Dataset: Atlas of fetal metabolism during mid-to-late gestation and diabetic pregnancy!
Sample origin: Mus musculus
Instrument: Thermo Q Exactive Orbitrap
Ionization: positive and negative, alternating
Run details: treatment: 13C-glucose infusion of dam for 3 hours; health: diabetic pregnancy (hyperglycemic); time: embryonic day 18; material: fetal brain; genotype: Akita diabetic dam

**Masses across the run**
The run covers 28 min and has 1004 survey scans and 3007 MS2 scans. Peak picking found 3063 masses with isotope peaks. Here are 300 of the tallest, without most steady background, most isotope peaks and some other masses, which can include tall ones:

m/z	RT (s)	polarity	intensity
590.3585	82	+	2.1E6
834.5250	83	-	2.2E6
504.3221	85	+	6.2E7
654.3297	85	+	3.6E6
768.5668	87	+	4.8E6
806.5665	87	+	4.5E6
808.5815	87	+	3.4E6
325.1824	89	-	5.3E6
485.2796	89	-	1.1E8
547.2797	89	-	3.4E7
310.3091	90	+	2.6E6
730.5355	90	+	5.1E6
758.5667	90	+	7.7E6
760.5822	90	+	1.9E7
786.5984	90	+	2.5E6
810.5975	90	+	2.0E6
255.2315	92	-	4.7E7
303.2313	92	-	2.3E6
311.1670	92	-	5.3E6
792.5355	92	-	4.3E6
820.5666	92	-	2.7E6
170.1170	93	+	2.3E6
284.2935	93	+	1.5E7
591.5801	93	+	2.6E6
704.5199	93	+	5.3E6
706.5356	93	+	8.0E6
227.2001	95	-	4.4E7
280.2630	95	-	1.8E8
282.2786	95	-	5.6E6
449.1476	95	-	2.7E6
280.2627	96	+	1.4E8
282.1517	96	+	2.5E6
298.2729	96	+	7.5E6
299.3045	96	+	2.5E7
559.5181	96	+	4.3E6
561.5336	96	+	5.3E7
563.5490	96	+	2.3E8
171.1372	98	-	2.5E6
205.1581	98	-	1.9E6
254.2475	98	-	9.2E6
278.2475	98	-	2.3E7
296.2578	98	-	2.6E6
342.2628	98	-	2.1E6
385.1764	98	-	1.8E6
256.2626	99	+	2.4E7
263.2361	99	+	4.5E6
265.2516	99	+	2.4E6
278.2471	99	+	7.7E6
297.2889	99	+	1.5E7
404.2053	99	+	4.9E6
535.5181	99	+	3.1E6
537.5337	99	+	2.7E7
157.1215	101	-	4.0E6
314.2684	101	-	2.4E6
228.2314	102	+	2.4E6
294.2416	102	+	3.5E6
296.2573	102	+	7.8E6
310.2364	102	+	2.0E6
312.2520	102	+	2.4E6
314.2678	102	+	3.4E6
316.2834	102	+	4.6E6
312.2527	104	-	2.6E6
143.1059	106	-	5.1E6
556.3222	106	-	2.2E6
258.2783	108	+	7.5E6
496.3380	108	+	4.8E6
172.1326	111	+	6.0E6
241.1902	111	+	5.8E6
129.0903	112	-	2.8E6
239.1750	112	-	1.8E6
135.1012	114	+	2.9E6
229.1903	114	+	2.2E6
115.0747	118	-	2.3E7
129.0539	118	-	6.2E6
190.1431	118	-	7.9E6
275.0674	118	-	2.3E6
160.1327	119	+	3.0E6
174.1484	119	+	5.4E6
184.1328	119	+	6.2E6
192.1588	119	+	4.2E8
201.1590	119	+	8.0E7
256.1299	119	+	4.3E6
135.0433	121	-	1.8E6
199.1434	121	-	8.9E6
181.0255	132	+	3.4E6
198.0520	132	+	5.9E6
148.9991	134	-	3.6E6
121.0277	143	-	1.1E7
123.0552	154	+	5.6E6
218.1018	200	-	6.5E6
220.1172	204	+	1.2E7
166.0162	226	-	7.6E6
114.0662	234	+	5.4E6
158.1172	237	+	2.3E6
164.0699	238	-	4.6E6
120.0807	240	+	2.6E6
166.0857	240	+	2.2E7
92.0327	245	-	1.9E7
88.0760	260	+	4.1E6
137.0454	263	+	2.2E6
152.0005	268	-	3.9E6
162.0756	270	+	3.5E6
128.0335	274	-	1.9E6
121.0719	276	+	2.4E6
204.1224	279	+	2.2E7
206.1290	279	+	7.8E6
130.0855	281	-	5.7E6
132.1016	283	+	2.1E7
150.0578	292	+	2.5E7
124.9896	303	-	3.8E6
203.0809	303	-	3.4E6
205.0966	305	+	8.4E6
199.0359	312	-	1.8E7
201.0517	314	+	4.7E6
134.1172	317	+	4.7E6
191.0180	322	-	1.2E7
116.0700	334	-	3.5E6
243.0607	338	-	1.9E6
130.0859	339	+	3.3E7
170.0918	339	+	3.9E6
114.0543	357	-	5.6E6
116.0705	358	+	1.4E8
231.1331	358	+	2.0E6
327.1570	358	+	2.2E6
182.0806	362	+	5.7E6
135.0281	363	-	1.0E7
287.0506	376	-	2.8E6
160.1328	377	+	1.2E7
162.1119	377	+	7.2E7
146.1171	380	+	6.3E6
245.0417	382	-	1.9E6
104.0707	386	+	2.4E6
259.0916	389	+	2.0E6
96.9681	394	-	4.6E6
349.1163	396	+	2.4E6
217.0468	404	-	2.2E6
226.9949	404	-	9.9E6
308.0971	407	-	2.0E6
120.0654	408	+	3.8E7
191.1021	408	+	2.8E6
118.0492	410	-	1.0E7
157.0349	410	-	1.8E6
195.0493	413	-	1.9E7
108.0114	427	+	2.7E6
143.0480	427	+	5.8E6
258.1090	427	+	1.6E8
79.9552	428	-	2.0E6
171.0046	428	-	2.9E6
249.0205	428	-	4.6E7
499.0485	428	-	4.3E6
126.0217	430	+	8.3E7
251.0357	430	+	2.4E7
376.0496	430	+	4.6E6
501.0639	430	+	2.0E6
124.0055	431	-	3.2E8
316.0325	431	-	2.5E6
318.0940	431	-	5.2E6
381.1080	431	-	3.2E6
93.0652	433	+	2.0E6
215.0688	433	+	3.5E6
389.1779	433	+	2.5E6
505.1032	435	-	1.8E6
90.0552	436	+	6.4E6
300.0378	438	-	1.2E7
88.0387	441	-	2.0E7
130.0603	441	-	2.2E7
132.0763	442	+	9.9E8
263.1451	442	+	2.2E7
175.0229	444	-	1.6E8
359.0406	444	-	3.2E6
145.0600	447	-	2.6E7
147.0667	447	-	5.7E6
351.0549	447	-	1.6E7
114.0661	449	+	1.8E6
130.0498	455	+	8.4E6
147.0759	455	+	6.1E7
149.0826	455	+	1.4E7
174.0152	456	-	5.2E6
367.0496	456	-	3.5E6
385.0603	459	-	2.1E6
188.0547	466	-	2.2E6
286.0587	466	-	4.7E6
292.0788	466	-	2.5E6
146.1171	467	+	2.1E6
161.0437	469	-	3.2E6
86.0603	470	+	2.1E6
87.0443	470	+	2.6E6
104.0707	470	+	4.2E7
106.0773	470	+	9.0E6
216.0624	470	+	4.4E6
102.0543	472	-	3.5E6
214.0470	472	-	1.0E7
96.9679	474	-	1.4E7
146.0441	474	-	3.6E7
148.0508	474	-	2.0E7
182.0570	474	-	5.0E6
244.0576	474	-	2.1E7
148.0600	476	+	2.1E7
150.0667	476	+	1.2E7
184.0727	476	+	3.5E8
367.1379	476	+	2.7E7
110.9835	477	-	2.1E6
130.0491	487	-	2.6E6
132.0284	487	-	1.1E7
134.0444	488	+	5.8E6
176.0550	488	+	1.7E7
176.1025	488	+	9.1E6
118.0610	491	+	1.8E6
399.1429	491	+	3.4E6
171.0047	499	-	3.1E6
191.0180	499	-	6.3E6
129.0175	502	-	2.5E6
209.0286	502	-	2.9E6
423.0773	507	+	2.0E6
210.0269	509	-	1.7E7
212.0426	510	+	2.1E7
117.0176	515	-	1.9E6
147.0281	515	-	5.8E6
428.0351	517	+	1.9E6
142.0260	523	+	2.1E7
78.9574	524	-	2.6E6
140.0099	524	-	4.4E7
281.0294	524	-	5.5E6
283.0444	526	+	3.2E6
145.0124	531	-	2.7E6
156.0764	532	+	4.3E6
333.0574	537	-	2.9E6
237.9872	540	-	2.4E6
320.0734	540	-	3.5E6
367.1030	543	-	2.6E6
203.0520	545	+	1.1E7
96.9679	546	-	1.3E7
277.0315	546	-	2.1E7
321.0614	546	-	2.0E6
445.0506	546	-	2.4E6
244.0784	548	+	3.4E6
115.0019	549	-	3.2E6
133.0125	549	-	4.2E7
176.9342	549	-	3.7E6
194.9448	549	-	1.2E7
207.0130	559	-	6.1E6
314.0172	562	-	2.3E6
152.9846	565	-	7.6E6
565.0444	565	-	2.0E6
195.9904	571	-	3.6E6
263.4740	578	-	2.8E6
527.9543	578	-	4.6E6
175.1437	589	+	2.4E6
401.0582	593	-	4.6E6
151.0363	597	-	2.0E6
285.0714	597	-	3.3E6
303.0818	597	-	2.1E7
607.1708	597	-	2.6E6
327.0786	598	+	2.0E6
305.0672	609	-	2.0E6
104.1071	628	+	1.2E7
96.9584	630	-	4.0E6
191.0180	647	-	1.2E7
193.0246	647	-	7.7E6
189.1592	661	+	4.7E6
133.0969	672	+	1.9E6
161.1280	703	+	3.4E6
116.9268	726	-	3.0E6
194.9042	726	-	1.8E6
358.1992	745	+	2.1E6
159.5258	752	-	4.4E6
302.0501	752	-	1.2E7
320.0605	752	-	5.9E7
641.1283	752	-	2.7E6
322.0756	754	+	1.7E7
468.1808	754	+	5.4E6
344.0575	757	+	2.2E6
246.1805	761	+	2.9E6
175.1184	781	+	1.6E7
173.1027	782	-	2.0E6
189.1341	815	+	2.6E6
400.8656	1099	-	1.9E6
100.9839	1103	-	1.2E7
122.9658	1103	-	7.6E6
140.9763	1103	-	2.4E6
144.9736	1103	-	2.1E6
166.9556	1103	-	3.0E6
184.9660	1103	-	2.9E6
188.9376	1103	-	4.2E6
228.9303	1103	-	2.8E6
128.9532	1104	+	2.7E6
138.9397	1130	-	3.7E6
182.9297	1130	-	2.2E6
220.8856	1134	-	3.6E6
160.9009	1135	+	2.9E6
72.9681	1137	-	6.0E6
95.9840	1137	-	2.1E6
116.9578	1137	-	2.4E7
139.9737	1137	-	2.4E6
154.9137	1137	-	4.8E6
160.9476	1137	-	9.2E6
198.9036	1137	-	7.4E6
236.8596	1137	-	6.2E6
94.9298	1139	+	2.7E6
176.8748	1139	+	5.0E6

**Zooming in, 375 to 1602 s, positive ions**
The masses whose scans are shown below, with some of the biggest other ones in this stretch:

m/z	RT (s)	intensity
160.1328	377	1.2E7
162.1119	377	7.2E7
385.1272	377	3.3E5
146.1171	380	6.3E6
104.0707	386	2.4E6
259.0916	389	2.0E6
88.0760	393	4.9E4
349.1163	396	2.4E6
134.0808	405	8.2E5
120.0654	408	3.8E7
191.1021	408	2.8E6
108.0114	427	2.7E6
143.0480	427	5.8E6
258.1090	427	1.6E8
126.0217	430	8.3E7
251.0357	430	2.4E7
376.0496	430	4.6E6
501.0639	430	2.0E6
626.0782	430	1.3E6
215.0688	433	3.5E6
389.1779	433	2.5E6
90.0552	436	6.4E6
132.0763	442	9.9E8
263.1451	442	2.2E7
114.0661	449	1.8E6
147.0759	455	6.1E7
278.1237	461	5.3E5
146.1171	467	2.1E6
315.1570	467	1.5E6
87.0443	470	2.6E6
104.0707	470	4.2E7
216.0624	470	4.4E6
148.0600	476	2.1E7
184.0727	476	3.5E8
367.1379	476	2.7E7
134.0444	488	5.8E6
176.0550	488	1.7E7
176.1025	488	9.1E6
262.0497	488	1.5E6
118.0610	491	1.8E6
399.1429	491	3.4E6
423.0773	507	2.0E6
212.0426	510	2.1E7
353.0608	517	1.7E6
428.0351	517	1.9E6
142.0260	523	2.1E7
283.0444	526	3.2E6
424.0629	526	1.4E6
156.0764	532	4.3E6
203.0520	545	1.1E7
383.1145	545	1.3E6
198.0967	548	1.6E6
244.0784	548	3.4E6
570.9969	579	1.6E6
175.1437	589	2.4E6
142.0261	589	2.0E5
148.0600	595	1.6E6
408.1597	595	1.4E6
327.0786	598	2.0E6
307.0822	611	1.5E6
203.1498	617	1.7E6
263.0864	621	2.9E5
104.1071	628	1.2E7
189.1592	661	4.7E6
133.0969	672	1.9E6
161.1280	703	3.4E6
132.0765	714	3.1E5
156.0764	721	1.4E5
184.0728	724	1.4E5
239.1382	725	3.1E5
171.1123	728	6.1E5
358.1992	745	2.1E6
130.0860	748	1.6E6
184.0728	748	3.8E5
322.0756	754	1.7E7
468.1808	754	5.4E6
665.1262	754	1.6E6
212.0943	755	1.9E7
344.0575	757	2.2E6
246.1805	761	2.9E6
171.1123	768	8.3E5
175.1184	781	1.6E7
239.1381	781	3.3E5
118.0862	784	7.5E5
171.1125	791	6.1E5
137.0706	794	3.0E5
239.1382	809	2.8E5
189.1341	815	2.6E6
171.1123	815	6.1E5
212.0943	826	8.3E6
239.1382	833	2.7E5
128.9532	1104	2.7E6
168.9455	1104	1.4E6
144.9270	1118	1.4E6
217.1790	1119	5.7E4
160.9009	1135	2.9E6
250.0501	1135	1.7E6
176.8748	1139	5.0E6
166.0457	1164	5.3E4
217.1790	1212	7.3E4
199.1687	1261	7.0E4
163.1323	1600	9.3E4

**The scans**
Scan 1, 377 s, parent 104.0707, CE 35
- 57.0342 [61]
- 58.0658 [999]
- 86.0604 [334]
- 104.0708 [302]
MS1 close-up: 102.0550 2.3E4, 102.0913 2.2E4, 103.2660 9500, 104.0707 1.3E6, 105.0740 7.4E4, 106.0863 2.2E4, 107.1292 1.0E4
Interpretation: [M+H]+ of C4H9NO2, probably 3-aminoisobutanoic acid, CC(CN)C(=O)O.
Candidates for C4H9NO2 [M+H]+, with the chance of each: 0.70 3-aminoisobutanoic acid, CC(CN)C(=O)O; 0.30 none of these
Peak assignments: 104.0708 = C4H10NO2+ (precursor); 86.0604 = C4H8NO+; 58.0658 = C3H8N+; 57.0342 = C3H5O+

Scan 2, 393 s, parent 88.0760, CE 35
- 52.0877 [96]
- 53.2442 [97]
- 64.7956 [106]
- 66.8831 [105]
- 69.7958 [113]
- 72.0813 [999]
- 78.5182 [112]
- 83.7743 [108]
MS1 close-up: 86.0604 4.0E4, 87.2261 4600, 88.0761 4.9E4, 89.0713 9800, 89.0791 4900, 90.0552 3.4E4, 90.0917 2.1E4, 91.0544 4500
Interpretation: Ion formula C4H10NO+; adduct and structure open. A better scan would help confirm this.

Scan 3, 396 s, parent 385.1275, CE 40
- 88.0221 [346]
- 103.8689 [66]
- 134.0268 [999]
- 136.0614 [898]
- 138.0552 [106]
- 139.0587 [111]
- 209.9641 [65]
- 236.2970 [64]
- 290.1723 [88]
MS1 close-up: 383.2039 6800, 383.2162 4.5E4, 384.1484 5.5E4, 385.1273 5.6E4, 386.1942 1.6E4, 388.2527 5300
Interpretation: [M+H]+ of C14H20N6O5S, probably S-adenosylhomocysteine, Nc1ncnc2c1ncn2C1OC(CSCCC(N)C(=O)O)C(O)C1O.
Candidates for C14H20N6O5S [M+H]+, with the chance of each: 0.89 S-adenosylhomocysteine, Nc1ncnc2c1ncn2C1OC(CSCCC(N)C(=O)O)C(O)C1O; 0.11 none of these
Peak assignments: 138.0552 = C7H8NO2+; 134.0268 = C4H8NO2S+ from *SCCC(N)C(=O)O; 88.0221 = C3H6NS+

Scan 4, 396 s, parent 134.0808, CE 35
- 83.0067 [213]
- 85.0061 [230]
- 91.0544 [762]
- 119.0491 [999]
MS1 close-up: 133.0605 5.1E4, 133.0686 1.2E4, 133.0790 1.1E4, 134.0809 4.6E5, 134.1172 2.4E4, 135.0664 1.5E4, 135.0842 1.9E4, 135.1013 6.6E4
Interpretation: Ion formula C5H12NO3+; adduct and structure open. Some main peaks are unassigned, so the spectrum may be mixed.

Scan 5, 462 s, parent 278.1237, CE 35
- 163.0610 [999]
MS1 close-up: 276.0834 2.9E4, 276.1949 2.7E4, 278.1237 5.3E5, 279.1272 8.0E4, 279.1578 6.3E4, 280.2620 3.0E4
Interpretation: [M+H]+ of C12H15N5O3, probably Queuine, Nc1nc2[nH]cc(CNC3C=CC(O)C3O)c2c(=O)[nH]1.
Candidates for C12H15N5O3 [M+H]+, with the chance of each: 0.82 Queuine, Nc1nc2[nH]cc(CNC3C=CC(O)C3O)c2c(=O)[nH]1; 0.18 none of these
Peak assignments: 163.0610 = C7H7N4O+ from *Cc1c[nH]c2nc(N)[nH]c(=O)c12

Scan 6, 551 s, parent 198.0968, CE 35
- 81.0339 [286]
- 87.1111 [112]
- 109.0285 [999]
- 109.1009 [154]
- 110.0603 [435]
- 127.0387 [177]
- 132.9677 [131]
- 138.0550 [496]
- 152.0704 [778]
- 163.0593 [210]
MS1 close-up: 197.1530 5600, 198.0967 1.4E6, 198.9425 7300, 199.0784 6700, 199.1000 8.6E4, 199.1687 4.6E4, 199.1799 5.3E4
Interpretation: [M+NH4]+ of C6H12O6; probably myo-Inositol, OC1C(O)C(O)C(O)C(O)C1O or a near isomer.

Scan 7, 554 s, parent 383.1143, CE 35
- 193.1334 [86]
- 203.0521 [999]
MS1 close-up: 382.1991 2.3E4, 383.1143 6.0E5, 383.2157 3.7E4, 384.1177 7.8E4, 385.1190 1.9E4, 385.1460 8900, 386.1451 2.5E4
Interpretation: Elutes with scan 6, and together they fit one molecule, C6H12O6, as [M+NH4]+ there and [2M+Na]+ here. [2M+Na]+ of C6H12O6; probably myo-Inositol, OC1C(O)C(O)C(O)C(O)C1O or a near isomer. Another ion of the same compound would help confirm this.
Peak assignments: 203.0521 = C6H12NaO6+

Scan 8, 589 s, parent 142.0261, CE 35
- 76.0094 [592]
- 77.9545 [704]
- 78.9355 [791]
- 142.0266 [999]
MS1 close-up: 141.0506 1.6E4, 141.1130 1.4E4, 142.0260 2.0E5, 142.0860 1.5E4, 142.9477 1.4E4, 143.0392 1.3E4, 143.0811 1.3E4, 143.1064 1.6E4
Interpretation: Ion formula C4H9KNO2+; adduct and structure open. Another ion of the same compound would help confirm this.

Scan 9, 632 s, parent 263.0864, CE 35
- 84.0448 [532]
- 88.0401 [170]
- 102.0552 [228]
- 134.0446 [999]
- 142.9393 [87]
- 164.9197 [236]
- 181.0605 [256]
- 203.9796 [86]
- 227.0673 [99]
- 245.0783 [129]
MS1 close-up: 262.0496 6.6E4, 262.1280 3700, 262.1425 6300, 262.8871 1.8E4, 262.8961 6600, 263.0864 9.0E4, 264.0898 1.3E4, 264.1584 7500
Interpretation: [M+H]+ of C9H14N2O7; probably NC(CCC(=O)O)C(=O)NC(CC(=O)O)C(=O)O or a near isomer. Likely class: Carboxylic acids and derivatives.
Peak assignments: 245.0783 = C9H13N2O6+; 227.0673 = C9H11N2O5+; 181.0605 = C8H9N2O3+; 134.0446 = C4H8NO4+; 102.0552 = C4H8NO2+; 88.0401 = C3H6NO2+; 84.0448 = C4H6NO+

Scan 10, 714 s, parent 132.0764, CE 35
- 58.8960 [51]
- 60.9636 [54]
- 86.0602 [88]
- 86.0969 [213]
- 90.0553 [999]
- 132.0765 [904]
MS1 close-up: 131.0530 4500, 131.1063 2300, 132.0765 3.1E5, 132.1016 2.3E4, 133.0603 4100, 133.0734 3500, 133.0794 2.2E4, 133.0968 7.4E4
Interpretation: Low-mass fragments fit 90.0553 C3H8NO2+, 86.0602 C4H8NO+. Ranked ion formulas (unconfirmed): C4H10N3O2+, score 0.22.

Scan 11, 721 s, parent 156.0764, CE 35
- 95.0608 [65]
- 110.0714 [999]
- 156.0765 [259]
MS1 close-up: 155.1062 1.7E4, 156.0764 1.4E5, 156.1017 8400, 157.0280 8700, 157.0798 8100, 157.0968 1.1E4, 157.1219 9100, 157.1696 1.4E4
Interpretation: histidine, NC(Cc1c[nH]cn1)C(=O)O; C6H9N3O2, [M+H]+. No standard was run.
Candidates for C6H9N3O2 [M+H]+, with the chance of each: 0.95 histidine, NC(Cc1c[nH]cn1)C(=O)O; 0.05 none of these
Peak assignments: 156.0765 = C6H10N3O2+ (precursor); 110.0714 = C5H8N3+ histidine immonium; 95.0608 = C5H7N2+

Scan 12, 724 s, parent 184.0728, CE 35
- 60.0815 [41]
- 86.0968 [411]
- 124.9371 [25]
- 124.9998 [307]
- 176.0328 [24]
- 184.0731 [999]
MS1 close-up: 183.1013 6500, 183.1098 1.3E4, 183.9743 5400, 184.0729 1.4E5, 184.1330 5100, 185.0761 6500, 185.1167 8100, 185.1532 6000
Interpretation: Ion formula C5H15NO4P+; adduct and structure open.
Peak assignments: 184.0731 = C5H15NO4P+ (precursor); 124.9998 = C2H6O4P+; 86.0968 = C5H12N+; 60.0815 = C3H10N+

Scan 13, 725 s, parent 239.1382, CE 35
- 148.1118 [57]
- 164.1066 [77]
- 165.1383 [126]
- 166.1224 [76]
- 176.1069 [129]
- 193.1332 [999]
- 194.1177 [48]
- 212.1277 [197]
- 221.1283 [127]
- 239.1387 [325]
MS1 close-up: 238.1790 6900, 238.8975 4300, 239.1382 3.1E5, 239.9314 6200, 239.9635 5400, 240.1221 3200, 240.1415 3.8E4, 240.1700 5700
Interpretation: Ion formula C12H19N2O3+; adduct and structure open. Likely class: Carboxylic acids and derivatives.
Candidates for C12H18N2O3 [M+H]+, with the chance of each: 0.04 O=C(O)C1C2CNCC(C2)C2CCCC(=O)N21; 0.04 2-amino-6-(2-formyl-5-methylpyrrol-1-yl)hexanoic acid, Cc1ccc(C=O)n1CCCCC(N)C(=O)O (in silico); 0.03 O=C(O)C1CC2(CN1)CC1(CCCC1)NC2=O; 0.89 none of these
Peak assignments: 239.1387 = C12H19N2O3+ (precursor); 221.1283 = C12H17N2O2+; 212.1277 = C11H18NO3+; 194.1177 = C11H16NO2+; 193.1332 = C11H17N2O+; 176.1069 = C11H14NO+; 166.1224 = C10H16NO+; 165.1383 = C10H17N2+; 164.1066 = C10H14NO+; 148.1118 = C10H14N+

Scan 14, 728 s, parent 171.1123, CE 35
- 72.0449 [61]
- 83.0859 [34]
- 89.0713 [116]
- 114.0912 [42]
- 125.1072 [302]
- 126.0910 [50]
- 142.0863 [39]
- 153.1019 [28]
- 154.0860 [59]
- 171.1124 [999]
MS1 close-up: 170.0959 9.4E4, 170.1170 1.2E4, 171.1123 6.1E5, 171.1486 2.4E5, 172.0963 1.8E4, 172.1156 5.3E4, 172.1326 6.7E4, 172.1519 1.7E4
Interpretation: Ion formula C8H15N2O2+; adduct and structure open.
Candidates for C8H14N2O2 [M+H]+, with the chance of each: 0.10 1,5-diazecane-2,6-dione, O=C1CCCCNC(=O)CCN1; 0.90 none of these
Peak assignments: 171.1124 = C8H15N2O2+ (precursor); 154.0860 = C8H12NO2+; 153.1019 = C8H13N2O+; 142.0863 = C7H12NO2+; 126.0910 = C7H12NO+; 125.1072 = C7H13N2+; 114.0912 = C6H12NO+; 89.0713 = C3H9N2O+; 83.0859 = C6H11+; 72.0449 = C3H6NO+

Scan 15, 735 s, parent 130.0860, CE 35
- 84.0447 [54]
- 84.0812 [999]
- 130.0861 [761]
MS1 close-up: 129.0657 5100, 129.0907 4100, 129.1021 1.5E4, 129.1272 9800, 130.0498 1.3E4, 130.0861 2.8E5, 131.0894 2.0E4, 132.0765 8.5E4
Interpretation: Ion formula C6H12NO2+; adduct and structure open. Possibly formed in the source.
Peak assignments: 130.0861 = C6H12NO2+ (precursor); 84.0812 = C5H10N+; 84.0447 = C4H6NO+

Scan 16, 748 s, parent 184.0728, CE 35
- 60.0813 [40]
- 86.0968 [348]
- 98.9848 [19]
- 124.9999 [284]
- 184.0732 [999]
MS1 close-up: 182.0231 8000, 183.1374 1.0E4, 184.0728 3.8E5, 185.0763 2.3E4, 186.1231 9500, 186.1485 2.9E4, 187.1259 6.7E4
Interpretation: Phosphocholine, C[N+](C)(C)CCOP(=O)([O-])O; C5H15NO4P, [M]+. No standard was run.
Candidates for C5H14NO4P [M]+, with the chance of each: 0.97 Phosphocholine, C[N+](C)(C)CCOP(=O)([O-])O; 0.03 none of these
Peak assignments: 184.0732 = C5H15NO4P+ (precursor); 124.9999 = C2H6O4P+; 98.9848 = H4O4P+; 86.0968 = C5H12N+; 60.0813 = C3H10N+ protonated trimethylamine

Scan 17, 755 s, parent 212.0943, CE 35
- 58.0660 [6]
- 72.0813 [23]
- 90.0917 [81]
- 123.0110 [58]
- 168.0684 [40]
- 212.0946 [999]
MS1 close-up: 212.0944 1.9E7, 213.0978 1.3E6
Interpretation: Ion formula C7H18NO4S+; adduct and structure open.
Peak assignments: 212.0946 = C7H18NO4S+ (precursor); 168.0684 = C5H14NO3S+; 123.0110 = C3H7O3S+; 90.0917 = C4H12NO+; 72.0813 = C4H10N+; 58.0660 = C3H8N+

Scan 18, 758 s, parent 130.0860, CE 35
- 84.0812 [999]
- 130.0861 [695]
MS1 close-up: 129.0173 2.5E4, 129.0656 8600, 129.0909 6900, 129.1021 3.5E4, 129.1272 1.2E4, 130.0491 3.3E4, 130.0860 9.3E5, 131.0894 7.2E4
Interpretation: Likely formula C6H11NO2 ([M+H]+, ion C6H12NO2+).
Candidates for C6H11NO2 [M+H]+, with the chance of each: 0.31 Pipecolic acid, O=C(O)C1CCCCN1; 0.69 none of these
Peak assignments: 130.0861 = C6H12NO2+ (precursor); 84.0812 = C5H10N+

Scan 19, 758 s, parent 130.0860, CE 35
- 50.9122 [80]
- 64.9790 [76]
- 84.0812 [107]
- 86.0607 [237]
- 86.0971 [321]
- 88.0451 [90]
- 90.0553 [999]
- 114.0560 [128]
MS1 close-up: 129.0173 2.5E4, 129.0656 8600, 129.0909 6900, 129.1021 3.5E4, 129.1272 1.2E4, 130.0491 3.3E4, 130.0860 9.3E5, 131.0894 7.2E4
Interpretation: Ion formula C6H12NO2+; adduct and structure open.
Candidates for C6H11NO2 [M+H]+, with the chance of each: 0.23 2-(prop-1-en-2-ylamino)propanoic acid, C=C(C)NC(C)C(=O)O; 0.77 none of these
Peak assignments: 114.0560 = C5H8NO2+; 90.0553 = C3H8NO2+; 86.0971 = C5H12N+; 86.0607 = C4H8NO+; 84.0812 = C5H10N+

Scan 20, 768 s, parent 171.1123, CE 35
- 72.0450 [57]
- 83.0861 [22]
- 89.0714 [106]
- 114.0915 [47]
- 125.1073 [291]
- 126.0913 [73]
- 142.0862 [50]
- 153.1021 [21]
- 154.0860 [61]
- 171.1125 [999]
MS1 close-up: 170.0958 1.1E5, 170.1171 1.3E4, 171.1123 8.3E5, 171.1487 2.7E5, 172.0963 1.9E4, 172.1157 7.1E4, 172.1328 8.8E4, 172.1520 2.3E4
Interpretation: Ion formula C8H15N2O2+; adduct and structure open.
Candidates for C8H14N2O2 [M+H]+, with the chance of each: 0.10 1,5-diazecane-2,6-dione, O=C1CCCCNC(=O)CCN1; 0.90 none of these
Peak assignments: 171.1125 = C8H15N2O2+ (precursor); 154.0860 = C8H12NO2+; 153.1021 = C8H13N2O+; 142.0862 = C7H12NO2+; 126.0913 = C7H12NO+; 125.1073 = C7H13N2+; 114.0915 = C6H12NO+; 89.0714 = C3H9N2O+; 83.0861 = C6H11+; 72.0450 = C3H6NO+

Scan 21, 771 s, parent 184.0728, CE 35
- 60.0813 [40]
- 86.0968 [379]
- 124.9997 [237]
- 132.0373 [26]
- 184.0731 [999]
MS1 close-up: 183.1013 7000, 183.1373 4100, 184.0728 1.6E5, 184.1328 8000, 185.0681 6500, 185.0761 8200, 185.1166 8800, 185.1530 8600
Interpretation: Phosphocholine, C[N+](C)(C)CCOP(=O)([O-])O; C5H15NO4P, [M]+. No standard was run.
Candidates for C5H14NO4P [M]+, with the chance of each: 0.96 Phosphocholine, C[N+](C)(C)CCOP(=O)([O-])O; 0.04 none of these
Peak assignments: 184.0731 = C5H15NO4P+ (precursor); 124.9997 = C2H6O4P+; 86.0968 = C5H12N+; 60.0813 = C3H10N+ protonated trimethylamine

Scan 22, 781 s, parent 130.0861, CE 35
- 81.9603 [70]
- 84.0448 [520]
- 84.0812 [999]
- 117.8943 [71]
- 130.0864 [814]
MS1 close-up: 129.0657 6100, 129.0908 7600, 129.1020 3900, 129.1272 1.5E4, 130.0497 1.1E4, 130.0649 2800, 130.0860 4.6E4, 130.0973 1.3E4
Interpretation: Likely formula C6H11NO2 ([M+H]+, ion C6H12NO2+). Likely class: Carboxylic acids and derivatives.
Candidates for C6H11NO2 [M+H]+, with the chance of each: 0.32 cycloleucine, NC1(C(=O)O)CCCC1; 0.05 4,4-dimethylazetidine-2-carboxylic acid, CC1(C)CC(C(=O)O)N1; 0.63 none of these
Peak assignments: 130.0864 = C6H12NO2+ (precursor); 84.0812 = C5H10N+; 84.0448 = C4H6NO+

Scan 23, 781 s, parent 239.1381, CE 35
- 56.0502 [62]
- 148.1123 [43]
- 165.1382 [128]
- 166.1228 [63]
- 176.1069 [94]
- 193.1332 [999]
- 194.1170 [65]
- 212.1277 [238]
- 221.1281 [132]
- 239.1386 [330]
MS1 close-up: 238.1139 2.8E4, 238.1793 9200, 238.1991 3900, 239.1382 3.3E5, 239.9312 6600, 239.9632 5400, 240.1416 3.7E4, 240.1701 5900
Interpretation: Ion formula C12H19N2O3+; adduct and structure open. Likely class: Carboxylic acids and derivatives.
Candidates for C12H18N2O3 [M+H]+, with the chance of each: 0.04 O=C(O)C1C2CNCC(C2)C2CCCC(=O)N21; 0.04 2-amino-6-(2-formyl-5-methylpyrrol-1-yl)hexanoic acid, Cc1ccc(C=O)n1CCCCC(N)C(=O)O (in silico); 0.03 O=C(O)C1CC2(CN1)CC1(CCCC1)NC2=O; 0.89 none of these
Peak assignments: 239.1386 = C12H19N2O3+ (precursor); 221.1281 = C12H17N2O2+; 212.1277 = C11H18NO3+; 194.1170 = C11H16NO2+; 193.1332 = C11H17N2O+; 176.1069 = C11H14NO+; 166.1228 = C10H16NO+; 165.1382 = C10H17N2+; 148.1123 = C10H14N+; 56.0502 = C3H6N+

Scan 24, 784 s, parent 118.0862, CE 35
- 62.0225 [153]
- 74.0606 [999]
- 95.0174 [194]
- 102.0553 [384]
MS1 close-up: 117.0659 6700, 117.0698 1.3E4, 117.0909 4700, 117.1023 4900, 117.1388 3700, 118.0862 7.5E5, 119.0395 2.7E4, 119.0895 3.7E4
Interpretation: Ion formula C5H12NO2+; adduct and structure open.
Peak assignments: 102.0553 = C4H8NO2+; 74.0606 = C3H8NO+; 62.0225 = CH4NO2+

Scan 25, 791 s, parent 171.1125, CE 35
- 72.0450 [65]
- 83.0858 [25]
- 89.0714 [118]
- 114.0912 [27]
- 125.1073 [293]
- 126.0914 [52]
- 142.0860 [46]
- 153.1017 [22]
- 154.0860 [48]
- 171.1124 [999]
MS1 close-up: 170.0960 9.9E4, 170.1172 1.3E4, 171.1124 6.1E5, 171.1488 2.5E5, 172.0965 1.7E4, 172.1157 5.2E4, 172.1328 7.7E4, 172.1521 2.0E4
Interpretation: Ion formula C8H15N2O2+; adduct and structure open.
Candidates for C8H14N2O2 [M+H]+, with the chance of each: 0.10 1,5-diazecane-2,6-dione, O=C1CCCCNC(=O)CCN1; 0.90 none of these
Peak assignments: 171.1124 = C8H15N2O2+ (precursor); 154.0860 = C8H12NO2+; 153.1017 = C8H13N2O+; 142.0860 = C7H12NO2+; 126.0914 = C7H12NO+; 125.1073 = C7H13N2+; 114.0912 = C6H12NO+; 89.0714 = C3H9N2O+; 83.0858 = C6H11+; 72.0450 = C3H6NO+

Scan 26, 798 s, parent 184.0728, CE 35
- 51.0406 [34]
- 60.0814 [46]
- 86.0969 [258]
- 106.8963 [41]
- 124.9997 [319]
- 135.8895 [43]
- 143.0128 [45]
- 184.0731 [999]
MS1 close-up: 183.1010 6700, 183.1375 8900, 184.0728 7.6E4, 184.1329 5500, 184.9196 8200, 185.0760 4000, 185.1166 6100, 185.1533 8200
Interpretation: Phosphocholine, C[N+](C)(C)CCOP(=O)([O-])O; C5H15NO4P, [M]+. No standard was run.
Candidates for C5H14NO4P [M]+, with the chance of each: 0.93 Phosphocholine, C[N+](C)(C)CCOP(=O)([O-])O; 0.07 none of these
Peak assignments: 184.0731 = C5H15NO4P+ (precursor); 124.9997 = C2H6O4P+; 86.0969 = C5H12N+; 60.0814 = C3H10N+ protonated trimethylamine

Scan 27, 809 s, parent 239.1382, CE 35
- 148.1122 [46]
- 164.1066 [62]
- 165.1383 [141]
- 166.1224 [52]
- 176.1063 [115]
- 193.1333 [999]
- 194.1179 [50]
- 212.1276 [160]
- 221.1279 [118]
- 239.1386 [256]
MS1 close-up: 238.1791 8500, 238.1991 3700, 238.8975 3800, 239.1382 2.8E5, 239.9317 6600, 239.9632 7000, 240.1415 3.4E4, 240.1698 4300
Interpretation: Ion formula C12H19N2O3+; adduct and structure open. Likely class: Carboxylic acids and derivatives.
Candidates for C12H18N2O3 [M+H]+, with the chance of each: 0.04 O=C(O)C1C2CNCC(C2)C2CCCC(=O)N21; 0.04 2-amino-6-(2-formyl-5-methylpyrrol-1-yl)hexanoic acid, Cc1ccc(C=O)n1CCCCC(N)C(=O)O (in silico); 0.03 O=C(O)C1CC2(CN1)CC1(CCCC1)NC2=O; 0.89 none of these
Peak assignments: 239.1386 = C12H19N2O3+ (precursor); 221.1279 = C12H17N2O2+; 212.1276 = C11H18NO3+; 194.1179 = C11H16NO2+; 193.1333 = C11H17N2O+; 176.1063 = C11H14NO+; 166.1224 = C10H16NO+; 165.1383 = C10H17N2+; 164.1066 = C10H14NO+; 148.1122 = C10H14N+

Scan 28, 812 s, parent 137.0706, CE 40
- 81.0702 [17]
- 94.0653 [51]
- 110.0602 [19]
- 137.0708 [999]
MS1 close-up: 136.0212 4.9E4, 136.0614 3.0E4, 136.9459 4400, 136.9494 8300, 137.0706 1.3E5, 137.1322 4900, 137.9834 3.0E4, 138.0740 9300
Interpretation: Likely formula C7H9N2O ([M]+, ion C7H9N2O+).
Candidates for C7H9N2O [M]+, with the chance of each: 0.44 1-Methylnicotinamide, C[n+]1cccc(C(N)=O)c1; 0.56 none of these
Peak assignments: 137.0708 = C7H9N2O+ (precursor); 110.0602 = C6H8NO+; 94.0653 = C6H8N+; 81.0702 = C6H9+

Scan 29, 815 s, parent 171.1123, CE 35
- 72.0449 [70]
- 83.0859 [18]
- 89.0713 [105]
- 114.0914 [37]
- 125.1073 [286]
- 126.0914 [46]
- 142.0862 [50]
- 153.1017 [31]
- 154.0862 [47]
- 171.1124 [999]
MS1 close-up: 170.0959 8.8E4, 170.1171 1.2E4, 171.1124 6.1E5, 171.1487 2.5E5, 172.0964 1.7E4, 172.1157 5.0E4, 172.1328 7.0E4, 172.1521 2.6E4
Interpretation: Ion formula C8H15N2O2+; adduct and structure open.
Candidates for C8H14N2O2 [M+H]+, with the chance of each: 0.10 1,5-diazecane-2,6-dione, O=C1CCCCNC(=O)CCN1; 0.90 none of these
Peak assignments: 171.1124 = C8H15N2O2+ (precursor); 154.0862 = C8H12NO2+; 153.1017 = C8H13N2O+; 142.0862 = C7H12NO2+; 126.0914 = C7H12NO+; 125.1073 = C7H13N2+; 114.0914 = C6H12NO+; 89.0713 = C3H9N2O+; 83.0859 = C6H11+; 72.0449 = C3H6NO+

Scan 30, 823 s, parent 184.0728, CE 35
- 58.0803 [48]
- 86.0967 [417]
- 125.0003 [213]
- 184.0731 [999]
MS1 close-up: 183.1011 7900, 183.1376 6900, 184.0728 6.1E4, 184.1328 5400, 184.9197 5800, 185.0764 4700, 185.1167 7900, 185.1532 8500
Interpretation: Ion formula C5H15NO4P+; adduct and structure open.
Peak assignments: 184.0731 = C5H15NO4P+ (precursor); 125.0003 = C2H6O4P+; 86.0967 = C5H12N+

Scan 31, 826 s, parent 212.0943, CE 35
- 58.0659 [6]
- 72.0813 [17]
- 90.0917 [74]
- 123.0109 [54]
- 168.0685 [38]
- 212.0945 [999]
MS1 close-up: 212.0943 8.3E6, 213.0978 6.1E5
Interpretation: Ion formula C7H18NO4S+; adduct and structure open.
Peak assignments: 212.0945 = C7H18NO4S+ (precursor); 168.0685 = C5H14NO3S+; 123.0109 = C3H7O3S+; 90.0917 = C4H12NO+; 72.0813 = C4H10N+; 58.0659 = C3H8N+

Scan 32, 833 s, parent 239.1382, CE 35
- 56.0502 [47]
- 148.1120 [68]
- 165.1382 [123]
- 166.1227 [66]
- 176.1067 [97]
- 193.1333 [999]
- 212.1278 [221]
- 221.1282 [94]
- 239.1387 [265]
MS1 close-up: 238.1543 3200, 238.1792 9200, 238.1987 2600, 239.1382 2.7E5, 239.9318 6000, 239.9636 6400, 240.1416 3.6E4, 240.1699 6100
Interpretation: Ion formula C12H19N2O3+; adduct and structure open.
Candidates for C12H18N2O3 [M+H]+, with the chance of each: 0.04 O=C(O)C1C2CNCC(C2)C2CCCC(=O)N21; 0.04 2-amino-6-(2-formyl-5-methylpyrrol-1-yl)hexanoic acid, Cc1ccc(C=O)n1CCCCC(N)C(=O)O (in silico); 0.03 O=C(O)C1CC2(CN1)CC1(CCCC1)NC2=O; 0.89 none of these
Peak assignments: 239.1387 = C12H19N2O3+ (precursor); 221.1282 = C12H17N2O2+; 212.1278 = C11H18NO3+; 193.1333 = C11H17N2O+; 176.1067 = C11H14NO+; 166.1227 = C10H16NO+; 165.1382 = C10H17N2+; 148.1120 = C10H14N+; 56.0502 = C3H6N+

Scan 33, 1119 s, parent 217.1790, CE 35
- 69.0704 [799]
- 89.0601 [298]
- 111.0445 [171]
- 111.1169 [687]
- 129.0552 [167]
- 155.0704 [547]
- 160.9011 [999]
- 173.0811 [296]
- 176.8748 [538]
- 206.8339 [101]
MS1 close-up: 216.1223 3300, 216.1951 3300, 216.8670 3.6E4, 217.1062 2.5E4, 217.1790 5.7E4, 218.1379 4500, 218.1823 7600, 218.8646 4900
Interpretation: Tentative composition C12H25O3+. The call may need more than this one scan. Some main peaks are unassigned, so the spectrum may be mixed. The spectrum may be mixed.

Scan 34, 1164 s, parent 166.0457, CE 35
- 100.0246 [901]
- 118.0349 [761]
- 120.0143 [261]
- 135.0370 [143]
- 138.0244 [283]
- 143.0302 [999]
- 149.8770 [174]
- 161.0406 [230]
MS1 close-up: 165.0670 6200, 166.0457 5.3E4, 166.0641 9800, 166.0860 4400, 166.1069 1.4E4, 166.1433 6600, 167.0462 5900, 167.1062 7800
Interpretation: Likely magnesium adduct ion: MgC5H8N3O2+.

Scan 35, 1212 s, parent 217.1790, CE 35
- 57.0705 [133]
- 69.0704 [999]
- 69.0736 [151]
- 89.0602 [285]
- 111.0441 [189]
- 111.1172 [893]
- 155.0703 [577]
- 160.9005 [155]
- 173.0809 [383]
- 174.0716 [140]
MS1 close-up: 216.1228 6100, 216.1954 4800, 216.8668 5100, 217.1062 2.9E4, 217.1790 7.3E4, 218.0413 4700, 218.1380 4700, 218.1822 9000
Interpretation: Likely formula C12H24O3 ([M+H]+, ion C12H25O3+).
Candidates for C12H24O3 [M+H]+, with the chance of each: 0.32 CC(C)C(=O)OCC(C)(C)C(O)C(C)C; 0.04 CCCCCC(O)CCOC(=O)C(C)C (in silico); 0.04 Propanoic acid, 2-methyl-, 2-ethyl-3-hydroxyhexyl ester, CCCC(O)C(CC)COC(=O)C(C)C; 0.04 (2-ethyl-5-hydroxyhexyl) 2-methylpropanoate, CCC(CCC(C)O)COC(=O)C(C)C; 0.56 none of these
Peak assignments: 111.1172 = C8H15+; 69.0704 = C5H9+; 57.0705 = C4H9+

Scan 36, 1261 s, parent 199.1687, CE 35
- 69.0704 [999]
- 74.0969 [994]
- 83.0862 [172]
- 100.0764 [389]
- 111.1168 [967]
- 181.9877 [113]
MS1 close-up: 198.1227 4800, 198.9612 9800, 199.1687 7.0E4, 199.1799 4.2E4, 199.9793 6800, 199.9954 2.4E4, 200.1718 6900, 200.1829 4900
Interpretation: Likely formula C12H22O2 ([M+H]+, ion C12H23O2+). A better scan would help confirm this. The spectrum may be mixed.
Peak assignments: 111.1168 = C8H15+; 83.0862 = C6H11+; 69.0704 = C5H9+

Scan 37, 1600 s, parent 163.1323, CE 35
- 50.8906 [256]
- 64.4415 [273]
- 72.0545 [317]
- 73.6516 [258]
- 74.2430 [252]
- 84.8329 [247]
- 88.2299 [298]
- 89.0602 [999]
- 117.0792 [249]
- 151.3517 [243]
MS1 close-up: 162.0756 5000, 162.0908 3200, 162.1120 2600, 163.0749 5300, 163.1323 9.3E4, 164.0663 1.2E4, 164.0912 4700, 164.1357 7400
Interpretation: Likely formula C8H18O3 ([M+H]+, ion C8H19O3+). Some main peaks are unassigned, so the spectrum may be mixed.

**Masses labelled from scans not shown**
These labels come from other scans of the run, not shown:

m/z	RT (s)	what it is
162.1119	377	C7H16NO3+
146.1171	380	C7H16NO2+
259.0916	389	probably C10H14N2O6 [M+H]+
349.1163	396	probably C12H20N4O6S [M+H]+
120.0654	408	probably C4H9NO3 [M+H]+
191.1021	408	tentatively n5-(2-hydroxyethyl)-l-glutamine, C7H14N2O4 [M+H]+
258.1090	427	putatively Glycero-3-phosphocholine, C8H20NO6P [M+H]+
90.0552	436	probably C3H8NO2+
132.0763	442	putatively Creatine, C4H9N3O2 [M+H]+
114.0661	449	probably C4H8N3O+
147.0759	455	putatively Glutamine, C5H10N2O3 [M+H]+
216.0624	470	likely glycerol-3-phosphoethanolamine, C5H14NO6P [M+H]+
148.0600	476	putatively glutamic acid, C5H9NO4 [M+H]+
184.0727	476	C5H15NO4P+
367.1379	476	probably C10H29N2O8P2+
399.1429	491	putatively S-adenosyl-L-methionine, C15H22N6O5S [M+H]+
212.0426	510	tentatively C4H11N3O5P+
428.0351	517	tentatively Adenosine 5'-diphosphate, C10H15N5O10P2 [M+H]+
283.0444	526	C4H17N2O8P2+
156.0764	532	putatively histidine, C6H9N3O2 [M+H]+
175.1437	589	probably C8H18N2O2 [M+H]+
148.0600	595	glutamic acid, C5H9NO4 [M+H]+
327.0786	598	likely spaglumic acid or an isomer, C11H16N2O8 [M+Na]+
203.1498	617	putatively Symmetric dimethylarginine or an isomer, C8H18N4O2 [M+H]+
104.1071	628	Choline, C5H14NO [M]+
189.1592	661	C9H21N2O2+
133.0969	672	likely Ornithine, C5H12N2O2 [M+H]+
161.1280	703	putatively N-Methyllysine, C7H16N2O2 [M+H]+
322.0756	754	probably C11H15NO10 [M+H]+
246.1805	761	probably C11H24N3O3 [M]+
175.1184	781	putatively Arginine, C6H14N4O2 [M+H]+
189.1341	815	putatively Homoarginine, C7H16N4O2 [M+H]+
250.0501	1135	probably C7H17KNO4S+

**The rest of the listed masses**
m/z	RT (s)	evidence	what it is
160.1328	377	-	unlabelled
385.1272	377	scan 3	likely S-adenosylhomocysteine, C14H20N6O5S [M+H]+
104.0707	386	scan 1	likely 3-aminoisobutanoic acid, C4H9NO2 [M+H]+
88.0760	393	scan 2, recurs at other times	probably C4H10NO+ (perhaps background, or a peak's tail)
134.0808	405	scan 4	probably C5H12NO3+ (the spectrum may be mixed)
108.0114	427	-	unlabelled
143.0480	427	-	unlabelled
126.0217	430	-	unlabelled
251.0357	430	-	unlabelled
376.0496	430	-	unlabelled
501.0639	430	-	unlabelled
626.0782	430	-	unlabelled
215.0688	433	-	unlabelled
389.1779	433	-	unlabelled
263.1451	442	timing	probably [2M+H]+ of the molecule that gives 132.0763 (putatively Creatine)
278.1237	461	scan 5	likely Queuine, C12H15N5O3 [M+H]+
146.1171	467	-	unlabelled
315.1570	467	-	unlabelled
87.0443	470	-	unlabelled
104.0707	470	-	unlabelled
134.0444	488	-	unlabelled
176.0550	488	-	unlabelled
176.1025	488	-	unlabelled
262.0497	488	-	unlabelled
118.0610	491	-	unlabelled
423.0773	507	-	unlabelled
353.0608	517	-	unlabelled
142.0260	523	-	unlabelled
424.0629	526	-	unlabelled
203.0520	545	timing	probably [M+Na]+ of the molecule that gives 198.0967 (likely myo-Inositol or an isomer)
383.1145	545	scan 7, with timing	probably [2M+Na]+ of the molecule that gives 198.0967 (likely myo-Inositol or an isomer)
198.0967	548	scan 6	likely myo-Inositol or an isomer, C6H12O6 [M+NH4]+
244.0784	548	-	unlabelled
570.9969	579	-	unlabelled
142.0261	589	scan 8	probably C4H9KNO2+
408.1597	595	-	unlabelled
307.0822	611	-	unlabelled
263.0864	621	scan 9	likely NC(CCC(=O)O)C(=O)NC(CC(=O)O)C(=O)O or an isomer, C9H14N2O7 [M+H]+
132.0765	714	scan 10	unlabelled
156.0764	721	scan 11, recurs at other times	histidine, C6H9N3O2 [M+H]+ (perhaps background, or a peak's tail)
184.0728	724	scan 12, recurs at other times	C5H15NO4P+ (perhaps background, or a peak's tail)
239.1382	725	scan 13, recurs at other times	C12H19N2O3+ (perhaps background, or a peak's tail)
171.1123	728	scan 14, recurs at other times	C8H15N2O2+ (perhaps background, or a peak's tail)
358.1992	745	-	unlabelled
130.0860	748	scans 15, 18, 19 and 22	probably C6H11NO2 [M+H]+
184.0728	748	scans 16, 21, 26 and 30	Phosphocholine, C5H15NO4P [M]+
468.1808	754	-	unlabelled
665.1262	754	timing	probably [2M+Na]+ of the molecule that gives 322.0756 (C11H15NO10)
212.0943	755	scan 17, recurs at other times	C7H18NO4S+ (perhaps background, or a peak's tail)
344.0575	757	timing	probably [M+Na]+ of the molecule that gives 322.0756 (C11H15NO10)
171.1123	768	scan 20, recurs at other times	C8H15N2O2+ (perhaps background, or a peak's tail)
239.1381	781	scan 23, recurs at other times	C12H19N2O3+ (perhaps background, or a peak's tail)
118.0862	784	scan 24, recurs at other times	C5H12NO2+ (perhaps background, or a peak's tail)
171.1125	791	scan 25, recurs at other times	C8H15N2O2+ (perhaps background, or a peak's tail)
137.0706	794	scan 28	probably C7H9N2O [M]+
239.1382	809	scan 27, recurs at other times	C12H19N2O3+ (perhaps background, or a peak's tail)
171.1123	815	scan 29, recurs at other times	C8H15N2O2+ (perhaps background, or a peak's tail)
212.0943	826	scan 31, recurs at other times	C7H18NO4S+ (perhaps background, or a peak's tail)
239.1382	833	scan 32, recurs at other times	C12H19N2O3+ (perhaps background, or a peak's tail)
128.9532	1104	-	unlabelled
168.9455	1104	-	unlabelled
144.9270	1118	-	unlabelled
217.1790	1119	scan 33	tentatively C12H25O3+ (the spectrum may be mixed)
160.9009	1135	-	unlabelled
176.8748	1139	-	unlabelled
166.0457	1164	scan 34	probably a magnesium adduct ion
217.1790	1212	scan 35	probably C12H24O3 [M+H]+
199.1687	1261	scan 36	probably C12H22O2 [M+H]+ (the spectrum may be mixed)
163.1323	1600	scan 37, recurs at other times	probably C8H18O3 [M+H]+ (the spectrum may be mixed) (perhaps background, or a peak's tail)

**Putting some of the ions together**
- At 442 s, 2 masses probably come from one molecule, putatively Creatine (C4H9N3O2): 132.0763 [M+H]+ and 263.1451 [2M+H]+.
- At 548 s, 3 masses probably come from one molecule, likely myo-Inositol or an isomer (C6H12O6): 198.0967 [M+NH4]+, 203.0520 [M+Na]+ and 383.1145 [2M+Na]+.
- At 754 s, 3 masses probably come from one molecule, C11H15NO10: 322.0756 [M+H]+, 344.0575 [M+Na]+ and 665.1262 [2M+Na]+.